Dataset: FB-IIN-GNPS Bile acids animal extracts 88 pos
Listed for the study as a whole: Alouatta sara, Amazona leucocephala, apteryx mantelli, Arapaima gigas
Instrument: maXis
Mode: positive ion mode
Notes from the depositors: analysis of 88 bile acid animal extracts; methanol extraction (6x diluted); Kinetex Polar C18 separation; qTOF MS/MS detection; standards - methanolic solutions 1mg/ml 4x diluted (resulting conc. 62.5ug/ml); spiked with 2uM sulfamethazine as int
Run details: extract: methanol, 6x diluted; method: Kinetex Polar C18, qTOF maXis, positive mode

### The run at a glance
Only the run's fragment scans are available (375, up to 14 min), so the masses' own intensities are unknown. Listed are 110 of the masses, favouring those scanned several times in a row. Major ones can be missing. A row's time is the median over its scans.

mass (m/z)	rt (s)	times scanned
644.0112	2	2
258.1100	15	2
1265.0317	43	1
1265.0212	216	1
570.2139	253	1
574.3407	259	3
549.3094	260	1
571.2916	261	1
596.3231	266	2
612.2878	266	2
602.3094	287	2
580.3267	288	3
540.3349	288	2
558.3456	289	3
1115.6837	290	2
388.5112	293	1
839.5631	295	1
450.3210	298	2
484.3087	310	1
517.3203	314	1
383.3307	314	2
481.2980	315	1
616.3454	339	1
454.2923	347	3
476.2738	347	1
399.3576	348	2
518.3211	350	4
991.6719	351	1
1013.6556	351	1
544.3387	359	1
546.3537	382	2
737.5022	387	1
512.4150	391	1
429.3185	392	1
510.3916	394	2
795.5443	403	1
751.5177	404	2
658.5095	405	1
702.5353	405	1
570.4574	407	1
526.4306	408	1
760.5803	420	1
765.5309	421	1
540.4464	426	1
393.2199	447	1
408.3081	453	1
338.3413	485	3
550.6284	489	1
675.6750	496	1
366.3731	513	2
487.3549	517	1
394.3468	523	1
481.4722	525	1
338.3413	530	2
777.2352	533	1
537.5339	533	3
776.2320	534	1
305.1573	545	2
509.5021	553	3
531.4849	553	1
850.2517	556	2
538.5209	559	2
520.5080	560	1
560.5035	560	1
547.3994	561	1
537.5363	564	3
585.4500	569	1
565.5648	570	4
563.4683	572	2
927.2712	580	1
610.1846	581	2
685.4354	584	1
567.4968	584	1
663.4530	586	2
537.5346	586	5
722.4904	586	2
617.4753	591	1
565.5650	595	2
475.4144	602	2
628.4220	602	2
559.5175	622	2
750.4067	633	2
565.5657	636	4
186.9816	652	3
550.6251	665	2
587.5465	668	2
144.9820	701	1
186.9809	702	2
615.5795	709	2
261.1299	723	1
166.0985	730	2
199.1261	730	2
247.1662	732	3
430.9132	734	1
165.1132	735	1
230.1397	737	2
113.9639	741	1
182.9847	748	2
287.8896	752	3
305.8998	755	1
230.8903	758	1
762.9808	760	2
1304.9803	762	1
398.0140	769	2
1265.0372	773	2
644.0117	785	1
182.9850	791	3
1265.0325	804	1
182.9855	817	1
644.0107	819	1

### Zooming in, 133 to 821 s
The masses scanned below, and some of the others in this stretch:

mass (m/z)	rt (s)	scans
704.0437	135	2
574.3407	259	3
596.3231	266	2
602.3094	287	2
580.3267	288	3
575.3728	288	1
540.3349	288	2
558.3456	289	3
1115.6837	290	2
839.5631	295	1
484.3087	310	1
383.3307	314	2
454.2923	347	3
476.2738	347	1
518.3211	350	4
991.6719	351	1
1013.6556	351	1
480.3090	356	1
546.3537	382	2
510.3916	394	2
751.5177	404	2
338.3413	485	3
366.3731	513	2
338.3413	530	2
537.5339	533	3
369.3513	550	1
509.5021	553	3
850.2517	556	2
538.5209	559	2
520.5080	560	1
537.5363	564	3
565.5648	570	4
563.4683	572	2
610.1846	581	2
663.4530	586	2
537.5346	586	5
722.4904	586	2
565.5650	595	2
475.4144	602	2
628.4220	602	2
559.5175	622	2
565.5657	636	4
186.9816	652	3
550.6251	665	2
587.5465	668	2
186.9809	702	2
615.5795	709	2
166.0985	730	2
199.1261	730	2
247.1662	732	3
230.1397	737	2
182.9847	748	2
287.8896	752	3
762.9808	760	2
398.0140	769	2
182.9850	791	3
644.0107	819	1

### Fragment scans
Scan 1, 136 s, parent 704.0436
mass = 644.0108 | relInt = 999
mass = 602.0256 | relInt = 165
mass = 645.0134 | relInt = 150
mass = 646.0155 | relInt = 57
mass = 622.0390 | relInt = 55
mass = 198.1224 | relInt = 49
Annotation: Ion C19H22ClF3N3O20+; neutral C19H21ClF3N3O20, RDBE 9; structure open.
Peak assignments: m/z 198.1224 C7H15F3N3+; m/z 602.0256 C19H15F3NO18+; m/z 644.0108 C18H18ClF3NO19+ loss of CH4N2O

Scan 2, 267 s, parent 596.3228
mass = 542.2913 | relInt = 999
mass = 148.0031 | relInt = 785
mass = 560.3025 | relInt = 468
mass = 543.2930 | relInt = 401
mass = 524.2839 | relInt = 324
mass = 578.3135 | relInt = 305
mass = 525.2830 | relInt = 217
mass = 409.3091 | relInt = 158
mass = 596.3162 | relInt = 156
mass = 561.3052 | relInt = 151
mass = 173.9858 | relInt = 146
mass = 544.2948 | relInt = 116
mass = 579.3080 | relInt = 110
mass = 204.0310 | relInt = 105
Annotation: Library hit: CC(CCC(O)C(C)C(=O)NCCS(=O)(=O)O)C1CCC2C3C(O)CC4CC(O)CCC4(C)C3CC(O)C12C; C29H51NO8S; [M+Na]+.
Peak assignments: m/z 173.9858 C5H4NO4S+; m/z 204.0310 C5H11NNaO4S+; m/z 409.3091 C26H42NaO2+ loss of C3H9NO6S; m/z 578.3135 C29H49NNaO7S+ loss of H2O

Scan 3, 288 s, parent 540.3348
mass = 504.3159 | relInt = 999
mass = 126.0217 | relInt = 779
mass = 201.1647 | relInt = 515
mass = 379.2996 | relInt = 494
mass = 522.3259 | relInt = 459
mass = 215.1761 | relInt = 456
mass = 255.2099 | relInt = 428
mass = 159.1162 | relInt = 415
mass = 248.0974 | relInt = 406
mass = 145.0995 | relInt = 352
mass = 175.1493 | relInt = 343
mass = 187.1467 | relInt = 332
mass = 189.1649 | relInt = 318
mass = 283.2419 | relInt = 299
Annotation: Composition C29H50NO6S+; not identified further. Likely class: Steroids and steroid derivatives.
Ranked candidates for C29H51NO7S [M+H-H2O]+: CC(CCCC(C)C1CCC2C3C(O)CC4CC(O)CCC4(C)C3CC(O)C12C)C(=O)NCCS(=O)(=O)O 0.26; none of these 0.74
Peak assignments: m/z 126.0217 C2H8NO3S+; m/z 159.1162 C12H15+; m/z 175.1493 C13H19+; m/z 189.1649 C14H21+; m/z 201.1647 C15H21+; m/z 283.2419 C21H31+; m/z 379.2996 C27H39O+; m/z 504.3159 C29H46NO4S+ loss of 2 H2O; m/z 522.3259 C29H48NO5S+ loss of H2O

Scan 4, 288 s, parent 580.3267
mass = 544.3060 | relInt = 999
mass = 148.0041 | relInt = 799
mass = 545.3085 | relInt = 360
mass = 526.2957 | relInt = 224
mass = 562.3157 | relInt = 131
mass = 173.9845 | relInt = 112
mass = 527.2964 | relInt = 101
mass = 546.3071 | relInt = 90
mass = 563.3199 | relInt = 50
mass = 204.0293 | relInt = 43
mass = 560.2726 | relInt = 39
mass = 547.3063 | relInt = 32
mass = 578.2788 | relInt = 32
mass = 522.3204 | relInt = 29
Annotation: C29H51NNaO7S+; most likely C29H51NO7S as [M+Na]+. No structure assigned. Likely class: Steroids and steroid derivatives.
Peak assignments: m/z 204.0293 C10H6NO4+

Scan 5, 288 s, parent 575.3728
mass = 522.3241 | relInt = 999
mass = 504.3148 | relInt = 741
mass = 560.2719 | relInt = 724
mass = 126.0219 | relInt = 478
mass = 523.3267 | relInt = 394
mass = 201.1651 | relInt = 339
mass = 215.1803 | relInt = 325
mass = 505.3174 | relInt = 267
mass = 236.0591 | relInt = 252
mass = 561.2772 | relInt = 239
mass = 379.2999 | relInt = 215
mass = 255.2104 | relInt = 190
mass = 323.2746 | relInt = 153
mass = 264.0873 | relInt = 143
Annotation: Comes out with scan 4, and the two masses fit one molecule, C29H51NO7S, as [M+Na]+ there and [M+NH4]+ here. So this ion is probably C29H55N2O7S+.
Ranked candidates for C29H51NO7S [M+NH4]+: CC(CCC(O)C(C)C(=O)NCCS(=O)(=O)O)C1CCC2C3C(O)CC4CC(O)CCC4(C)C3CCC12C (in silico) 0.17; none of these 0.83
Peak assignments: m/z 126.0219 C2H8NO3S+; m/z 215.1803 C16H23+; m/z 236.0591 C8H14NO5S+; m/z 255.2104 C19H27+; m/z 264.0873 C13H14NO5+; m/z 504.3148 C29H46NO4S+; m/z 522.3241 C29H48NO5S+ loss of 2 H2O + NH3

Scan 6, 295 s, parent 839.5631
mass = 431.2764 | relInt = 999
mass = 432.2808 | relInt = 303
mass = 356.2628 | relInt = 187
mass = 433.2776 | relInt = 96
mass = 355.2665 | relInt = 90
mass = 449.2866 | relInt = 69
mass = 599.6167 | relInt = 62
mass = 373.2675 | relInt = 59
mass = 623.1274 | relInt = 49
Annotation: Composition C48H80NaO10+; not identified further. Likely class: Steroids and steroid derivatives.
Peak assignments: m/z 431.2764 C24H40NaO5+; m/z 433.2776 C20H42NaO8+; m/z 449.2866 C24H42NaO6+

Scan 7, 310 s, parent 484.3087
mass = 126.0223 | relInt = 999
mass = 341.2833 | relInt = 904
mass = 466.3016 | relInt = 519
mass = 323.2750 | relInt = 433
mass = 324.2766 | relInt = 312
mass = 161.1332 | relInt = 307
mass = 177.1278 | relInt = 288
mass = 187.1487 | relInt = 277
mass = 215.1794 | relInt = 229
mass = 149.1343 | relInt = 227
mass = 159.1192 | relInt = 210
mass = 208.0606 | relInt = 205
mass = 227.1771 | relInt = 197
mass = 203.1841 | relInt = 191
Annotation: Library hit: Taurolithocholic acid; C26H45NO5S; [M+H]+; CC(CCC(=O)NCCS(=O)(=O)O)C1CCC2C3CCC4CC(O)CCC4(C)C3CCC12C. Ambiguous: CC(CCC(=O)NCCS(=O)(=O)O)C1CCC2C3CCC4CCCCC4(C)C3CC(O)C12C fits too. Compound class: Steroids and steroid derivatives.
Peak assignments: m/z 126.0223 C2H8NO3S+; m/z 161.1332 C12H17+; m/z 177.1278 C12H17O+; m/z 187.1487 C14H19+; m/z 203.1841 C12H27S+; m/z 208.0606 C10H10NO4+; m/z 215.1794 C16H23+; m/z 341.2833 C24H37O+

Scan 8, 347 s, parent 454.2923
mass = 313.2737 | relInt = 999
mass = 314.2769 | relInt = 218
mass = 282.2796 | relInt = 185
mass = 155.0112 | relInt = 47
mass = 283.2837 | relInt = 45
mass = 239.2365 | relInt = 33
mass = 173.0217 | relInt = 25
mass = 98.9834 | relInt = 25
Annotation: Level 3: LPE 16:0 | C21H44NO7P | [M+H]+. The spectrum gives chain length, not branching or attachment site.
Peak assignments: m/z 155.0112 C3H8O5P+; m/z 282.2796 C18H36NO+ loss of C3H9O6P; m/z 313.2737 C19H37O3+ loss of C2H8NO4P

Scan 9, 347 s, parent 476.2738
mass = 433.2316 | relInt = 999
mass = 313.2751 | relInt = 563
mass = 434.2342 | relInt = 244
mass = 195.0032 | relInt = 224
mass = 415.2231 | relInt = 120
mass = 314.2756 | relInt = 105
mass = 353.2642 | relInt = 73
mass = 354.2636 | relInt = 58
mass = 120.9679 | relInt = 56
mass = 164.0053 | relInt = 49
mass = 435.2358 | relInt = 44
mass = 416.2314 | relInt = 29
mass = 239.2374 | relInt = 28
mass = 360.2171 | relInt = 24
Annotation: Comes out with scan 8, and together they fit one molecule, C21H44NO7P, as [M+H]+ there and [M+Na]+ here. Level 3: C21H44NO7P | [M+Na]+ | LPE 16:0 or isomer. Branching and the place of the chain on the backbone are not determined. Class: lysophosphatidylethanolamine.
Peak assignments: m/z 120.9679 C2H2O4P+; m/z 195.0032 C3H9NaO6P+; m/z 313.2751 C19H37O3+ loss of C2H7NNaO4P; m/z 415.2231 C19H37NaO6P+ loss of C2H7NO; m/z 433.2316 C19H39NaO7P+ loss of C2H5N

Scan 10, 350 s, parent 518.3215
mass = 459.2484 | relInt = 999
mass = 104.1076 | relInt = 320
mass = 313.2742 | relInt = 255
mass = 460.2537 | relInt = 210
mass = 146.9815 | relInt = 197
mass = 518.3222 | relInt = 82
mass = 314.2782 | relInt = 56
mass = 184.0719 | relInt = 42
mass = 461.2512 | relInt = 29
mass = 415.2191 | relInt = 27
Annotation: Level 3: C24H50NO7P | [M+Na]+ | LPC 16:0 or isomer. The spectrum gives chain length, not branching or attachment site.
Peak assignments: m/z 104.1076 C5H14NO+; m/z 146.9815 C2H5NaO4P+; m/z 313.2742 C19H37O3+; m/z 459.2484 C21H41NaO7P+ loss of C3H9N; m/z 518.3222 precursor

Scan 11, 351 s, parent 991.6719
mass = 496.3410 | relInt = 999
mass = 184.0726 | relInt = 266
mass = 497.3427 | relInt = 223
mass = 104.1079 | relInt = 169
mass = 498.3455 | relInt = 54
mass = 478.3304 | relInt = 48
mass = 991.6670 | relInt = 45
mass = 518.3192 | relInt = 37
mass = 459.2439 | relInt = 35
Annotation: Comes out with scan 10, and the two masses fit one molecule, C24H50NO7P, as [M+Na]+ there and [2M+H]+ here. The ion is then C48H101N2O14P2+.
Peak assignments: m/z 104.1079 C5H14NO+; m/z 478.3304 C24H49NO6P+; m/z 496.3410 C24H51NO7P+; m/z 991.6670 precursor

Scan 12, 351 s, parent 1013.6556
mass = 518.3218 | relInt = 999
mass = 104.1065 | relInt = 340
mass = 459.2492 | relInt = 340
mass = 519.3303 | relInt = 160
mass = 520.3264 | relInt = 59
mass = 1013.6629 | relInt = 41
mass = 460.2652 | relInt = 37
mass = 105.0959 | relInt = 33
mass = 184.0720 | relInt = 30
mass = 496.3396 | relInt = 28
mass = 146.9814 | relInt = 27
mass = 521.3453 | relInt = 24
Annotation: Appears at about the same time as scan 10, and the two masses fit one molecule, C24H50NO7P, as [M+Na]+ there and [2M+Na]+ here. The ion is then C48H100N2NaO14P2+.
Peak assignments: m/z 104.1065 C5H14NO+; m/z 518.3218 C24H50NNaO7P+; m/z 1013.6629 precursor

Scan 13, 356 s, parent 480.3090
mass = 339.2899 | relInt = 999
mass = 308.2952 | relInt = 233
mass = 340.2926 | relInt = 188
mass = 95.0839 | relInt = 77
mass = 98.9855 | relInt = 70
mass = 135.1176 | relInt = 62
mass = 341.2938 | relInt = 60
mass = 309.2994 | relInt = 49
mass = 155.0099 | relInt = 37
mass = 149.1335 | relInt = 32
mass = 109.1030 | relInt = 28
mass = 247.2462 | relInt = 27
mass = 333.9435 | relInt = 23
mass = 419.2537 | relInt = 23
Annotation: LPE 18:1, C23H46NO7P, [M+H]+; lysophosphatidylethanolamine by its class-specific fragments.
Peak assignments: m/z 135.1176 C10H15+; m/z 308.2952 C20H38NO+ loss of C3H9O6P; m/z 339.2899 C21H39O3+ loss of C2H8NO4P

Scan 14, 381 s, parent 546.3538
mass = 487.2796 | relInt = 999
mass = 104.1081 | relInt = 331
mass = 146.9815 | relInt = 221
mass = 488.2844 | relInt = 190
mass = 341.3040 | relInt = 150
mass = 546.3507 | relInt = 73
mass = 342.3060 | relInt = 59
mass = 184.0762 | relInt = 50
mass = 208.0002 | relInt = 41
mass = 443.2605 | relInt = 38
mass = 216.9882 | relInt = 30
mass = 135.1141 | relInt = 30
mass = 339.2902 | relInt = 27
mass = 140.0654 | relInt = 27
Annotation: C26H54NO7P, seen as [M+Na]+: LPC 18:0.
Peak assignments: m/z 104.1081 C5H14NO+; m/z 146.9815 C2H5NaO4P+; m/z 184.0762 C12H10NO+; m/z 487.2796 C23H45NaO7P+ loss of C3H9N; m/z 546.3507 precursor

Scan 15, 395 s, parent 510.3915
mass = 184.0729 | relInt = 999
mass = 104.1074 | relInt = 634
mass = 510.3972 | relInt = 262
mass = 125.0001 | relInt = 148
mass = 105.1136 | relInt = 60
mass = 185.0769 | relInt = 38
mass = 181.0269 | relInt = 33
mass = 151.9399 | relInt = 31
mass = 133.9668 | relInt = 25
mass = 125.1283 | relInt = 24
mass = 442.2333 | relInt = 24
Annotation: C26H56NO6P, seen as [M+H]+: LPC O-18:0. Class: ether lysophosphatidylcholine.
Peak assignments: m/z 104.1074 C5H14NO+; m/z 125.0001 C2H6O4P+; m/z 181.0269 C5H10O5P+; m/z 184.0729 C5H15NO4P+; m/z 510.3972 precursor

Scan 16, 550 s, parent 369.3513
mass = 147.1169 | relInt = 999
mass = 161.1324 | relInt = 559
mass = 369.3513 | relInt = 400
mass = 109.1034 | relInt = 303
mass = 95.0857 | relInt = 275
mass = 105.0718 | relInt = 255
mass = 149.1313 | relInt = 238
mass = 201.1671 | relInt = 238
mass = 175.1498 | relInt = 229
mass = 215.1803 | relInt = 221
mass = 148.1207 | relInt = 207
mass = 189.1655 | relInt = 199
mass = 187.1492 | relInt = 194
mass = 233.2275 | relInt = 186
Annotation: Composition C27H45+; not identified further. Likely class: Steroids and steroid derivatives.
Ranked candidates: Cholesterol, CC(C)CCCC(C)C1CCC2C3CC=C4CC(O)CCC4(C)C3CCC12C as [M+H-H2O]+ 0.11; 9,10-seco-5,7,10(19)-cholestatriene, C=C1CCCCC1=CC=C1CCCC2(C)C1CCC2C(C)CCCC(C)C as [M+H]+ 0.04; none of these 0.85
Peak assignments: m/z 95.0857 C7H11+; m/z 147.1169 C11H15+; m/z 161.1324 C12H17+; m/z 187.1492 C14H19+ loss of C13H26; m/z 215.1803 C16H23+ loss of C11H22; m/z 233.2275 C17H29+ loss of C10H16; m/z 369.3513 precursor

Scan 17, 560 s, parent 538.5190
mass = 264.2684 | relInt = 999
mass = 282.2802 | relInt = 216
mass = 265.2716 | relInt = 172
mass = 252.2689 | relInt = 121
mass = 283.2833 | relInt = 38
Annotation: Lipid: Cer 18:1;O2/16:0 (C34H67NO3, [M+H]+).
Peak assignments: m/z 252.2689 C17H34N+; m/z 264.2684 C18H34N+; m/z 282.2802 C18H36NO+

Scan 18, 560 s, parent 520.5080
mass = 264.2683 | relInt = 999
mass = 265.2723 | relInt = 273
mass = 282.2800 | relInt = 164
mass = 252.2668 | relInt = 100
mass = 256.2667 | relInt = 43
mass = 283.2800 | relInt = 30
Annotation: Level 3: Cer 18:1;O2/16:0 | C34H67NO3 | [M+H-H2O]+.
Peak assignments: m/z 264.2683 C18H34N+; m/z 282.2800 C18H36NO+

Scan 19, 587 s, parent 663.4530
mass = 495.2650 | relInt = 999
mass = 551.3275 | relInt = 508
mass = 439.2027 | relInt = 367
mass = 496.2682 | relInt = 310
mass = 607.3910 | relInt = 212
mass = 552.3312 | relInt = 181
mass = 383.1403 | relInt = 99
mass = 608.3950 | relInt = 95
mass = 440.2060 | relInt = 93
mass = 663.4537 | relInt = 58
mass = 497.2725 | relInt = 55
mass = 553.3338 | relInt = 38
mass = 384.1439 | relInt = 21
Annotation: Level 2: Tris(2,4-di-tert-butylphenyl)phosphate | C42H63O4P | [M+H]+ | CC(C)(C)c1ccc(OP(=O)(Oc2ccc(C(C)(C)C)cc2C(C)(C)C)Oc2ccc(C(C)(C)C)cc2C(C)(C)C)c(C(C)(C)C)c1. Belongs to Organic phosphoric acids and derivatives.
Peak assignments: m/z 383.1403 C22H24O4P+; m/z 439.2027 C26H32O4P+; m/z 495.2650 C30H40O4P+ loss of C12H24; m/z 551.3275 C34H48O4P+ loss of C8H16; m/z 607.3910 C38H56O4P+ loss of C4H8; m/z 663.4537 precursor

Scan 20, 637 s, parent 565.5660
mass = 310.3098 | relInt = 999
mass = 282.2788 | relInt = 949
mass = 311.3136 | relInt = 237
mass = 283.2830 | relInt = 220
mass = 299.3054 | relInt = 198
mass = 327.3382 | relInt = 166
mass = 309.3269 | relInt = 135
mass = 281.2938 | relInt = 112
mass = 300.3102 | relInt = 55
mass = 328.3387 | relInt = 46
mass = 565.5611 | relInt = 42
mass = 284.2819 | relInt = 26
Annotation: C36H73N2O2+; most likely C36H72N2O2 as [M+H]+. No structure assigned. Likely class: Fatty Acyls.
Ranked candidates for C36H72N2O2 [M+H]+: N-[2-(hexadecanoylamino)ethyl]octadecanamide, CCCCCCCCCCCCCCCCCC(=O)NCCNC(=O)CCCCCCCCCCCCCCC 0.52; none of these 0.48
Peak assignments: m/z 282.2788 C18H36NO+; m/z 299.3054 C18H39N2O+; m/z 309.3269 C20H41N2+; m/z 310.3098 C20H40NO+; m/z 327.3382 C20H43N2O+; m/z 565.5611 precursor

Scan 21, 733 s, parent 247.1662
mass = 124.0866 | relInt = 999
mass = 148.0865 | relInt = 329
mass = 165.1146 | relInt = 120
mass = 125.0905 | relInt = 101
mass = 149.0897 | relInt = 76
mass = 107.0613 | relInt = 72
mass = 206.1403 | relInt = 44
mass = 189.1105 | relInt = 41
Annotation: Composition C12H19N6+; not identified further. This ion alone may not settle the call.
Peak assignments: m/z 107.0613 C6H7N2+ loss of C6H12N4; m/z 124.0866 C6H10N3+ loss of C6H9N3; m/z 148.0865 C8H10N3+ loss of C4H9N3; m/z 165.1146 C8H13N4+ loss of C4H6N2; m/z 206.1403 C10H16N5+ loss of C2H3N

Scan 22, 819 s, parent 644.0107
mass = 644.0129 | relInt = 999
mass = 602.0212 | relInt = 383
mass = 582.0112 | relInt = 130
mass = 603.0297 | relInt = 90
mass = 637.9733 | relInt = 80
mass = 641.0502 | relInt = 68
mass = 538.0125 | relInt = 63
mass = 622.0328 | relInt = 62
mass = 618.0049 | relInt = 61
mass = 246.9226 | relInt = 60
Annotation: C18H16FKN7O14S+ fits the precursor's mass; [M+K]+ of C18H16FN7O14S. Structure not assigned.
Peak assignments: m/z 246.9226 C4HFKN2O5S+; m/z 538.0125 C16H12FKN6O12+•; m/z 582.0112 C17H14FKN7O11S+ loss of CH2O3; m/z 618.0049 C17H16FKN6O14S+•; m/z 644.0129 precursor

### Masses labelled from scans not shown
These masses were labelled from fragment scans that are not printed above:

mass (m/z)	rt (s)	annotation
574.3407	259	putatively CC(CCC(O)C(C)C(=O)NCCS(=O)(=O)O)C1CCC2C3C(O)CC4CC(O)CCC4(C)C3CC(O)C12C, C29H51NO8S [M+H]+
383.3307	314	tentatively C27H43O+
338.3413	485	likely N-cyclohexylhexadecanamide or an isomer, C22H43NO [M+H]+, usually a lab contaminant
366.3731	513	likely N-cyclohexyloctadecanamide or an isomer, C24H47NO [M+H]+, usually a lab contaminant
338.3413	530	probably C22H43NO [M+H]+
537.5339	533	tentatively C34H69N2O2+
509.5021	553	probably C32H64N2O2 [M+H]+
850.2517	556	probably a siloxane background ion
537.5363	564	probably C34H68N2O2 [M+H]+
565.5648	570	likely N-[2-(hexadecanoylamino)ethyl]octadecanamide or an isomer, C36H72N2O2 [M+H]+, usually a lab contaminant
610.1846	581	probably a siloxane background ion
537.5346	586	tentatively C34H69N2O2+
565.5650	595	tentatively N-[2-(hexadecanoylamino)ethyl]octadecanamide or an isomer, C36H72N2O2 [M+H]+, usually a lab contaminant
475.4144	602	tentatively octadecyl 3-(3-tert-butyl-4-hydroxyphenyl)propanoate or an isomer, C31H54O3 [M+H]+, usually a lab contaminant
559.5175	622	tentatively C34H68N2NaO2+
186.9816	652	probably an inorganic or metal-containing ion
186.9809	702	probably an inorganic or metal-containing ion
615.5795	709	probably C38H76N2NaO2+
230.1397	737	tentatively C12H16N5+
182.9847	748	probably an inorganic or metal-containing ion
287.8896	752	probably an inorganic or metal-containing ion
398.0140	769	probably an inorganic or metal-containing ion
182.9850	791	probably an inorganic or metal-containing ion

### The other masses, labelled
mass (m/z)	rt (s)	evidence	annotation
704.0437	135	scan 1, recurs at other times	C19H22ClF3N3O20+ (perhaps background, or a peak's tail)
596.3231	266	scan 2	putatively CC(CCC(O)C(C)C(=O)NCCS(=O)(=O)O)C1CCC2C3C(O)CC4CC(O)CCC4(C)C3CC(O)C12C, C29H51NO8S [M+Na]+
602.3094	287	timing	probably [M+2Na-H]+ of the molecule that gives 575.3728 (C29H51NO7S)
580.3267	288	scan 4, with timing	probably [M+Na]+ of the molecule that gives 575.3728 (C29H51NO7S)
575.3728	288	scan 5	probably C29H51NO7S [M+NH4]+
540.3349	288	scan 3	C29H50NO6S+
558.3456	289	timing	probably [M+H]+ of the molecule that gives 575.3728 (C29H51NO7S)
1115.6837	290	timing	probably [2M+H]+ of the molecule that gives 575.3728 (C29H51NO7S)
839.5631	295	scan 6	C48H80NaO10+
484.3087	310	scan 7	putatively Taurolithocholic acid or an isomer, C26H45NO5S [M+H]+
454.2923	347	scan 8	LPE 16:0, C21H44NO7P [M+H]+
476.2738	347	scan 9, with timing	probably [M+Na]+ of the molecule that gives 454.2923 (LPE 16:0)
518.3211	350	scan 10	tentatively LPC 16:0 or an isomer, C24H50NO7P [M+Na]+
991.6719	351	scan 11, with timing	probably [2M+H]+ of the molecule that gives 518.3211 (tentatively LPC 16:0 or an isomer)
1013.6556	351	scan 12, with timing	probably [2M+Na]+ of the molecule that gives 518.3211 (tentatively LPC 16:0 or an isomer)
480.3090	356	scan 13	LPE 18:1, C23H46NO7P [M+H]+
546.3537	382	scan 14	putatively LPC 18:0, C26H54NO7P [M+Na]+
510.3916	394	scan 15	putatively LPC O-18:0, C26H56NO6P [M+H]+
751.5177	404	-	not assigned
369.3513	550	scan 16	C27H45+
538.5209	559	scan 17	Cer 18:1;O2/16:0, C34H67NO3 [M+H]+
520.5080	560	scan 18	Cer 18:1;O2/16:0, C34H67NO3 [M+H-H2O]+
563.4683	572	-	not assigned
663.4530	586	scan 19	putatively Tris(2,4-di-tert-butylphenyl)phosphate, C42H63O4P [M+H]+, usually a lab contaminant
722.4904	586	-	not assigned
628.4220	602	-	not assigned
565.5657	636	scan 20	probably C36H72N2O2 [M+H]+
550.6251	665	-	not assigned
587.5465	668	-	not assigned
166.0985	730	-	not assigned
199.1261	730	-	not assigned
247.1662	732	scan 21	probably C12H19N6+
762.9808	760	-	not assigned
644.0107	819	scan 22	probably C18H16FN7O14S [M+K]+

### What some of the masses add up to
- At 288 s, 5 masses probably come from one molecule, C29H51NO7S: 575.3728 [M+NH4]+, 558.3456 [M+H]+, 580.3267 [M+Na]+, 602.3094 [M+2Na-H]+ and 1115.6837 [2M+H]+.
- At 347 s, 2 masses probably come from one molecule, LPE 16:0 (C21H44NO7P): 454.2923 [M+H]+ and 476.2738 [M+Na]+.
- At 350 s, 3 masses probably come from one molecule, tentatively LPC 16:0 or an isomer (C24H50NO7P): 518.3211 [M+Na]+, 991.6719 [2M+H]+ and 1013.6556 [2M+Na]+.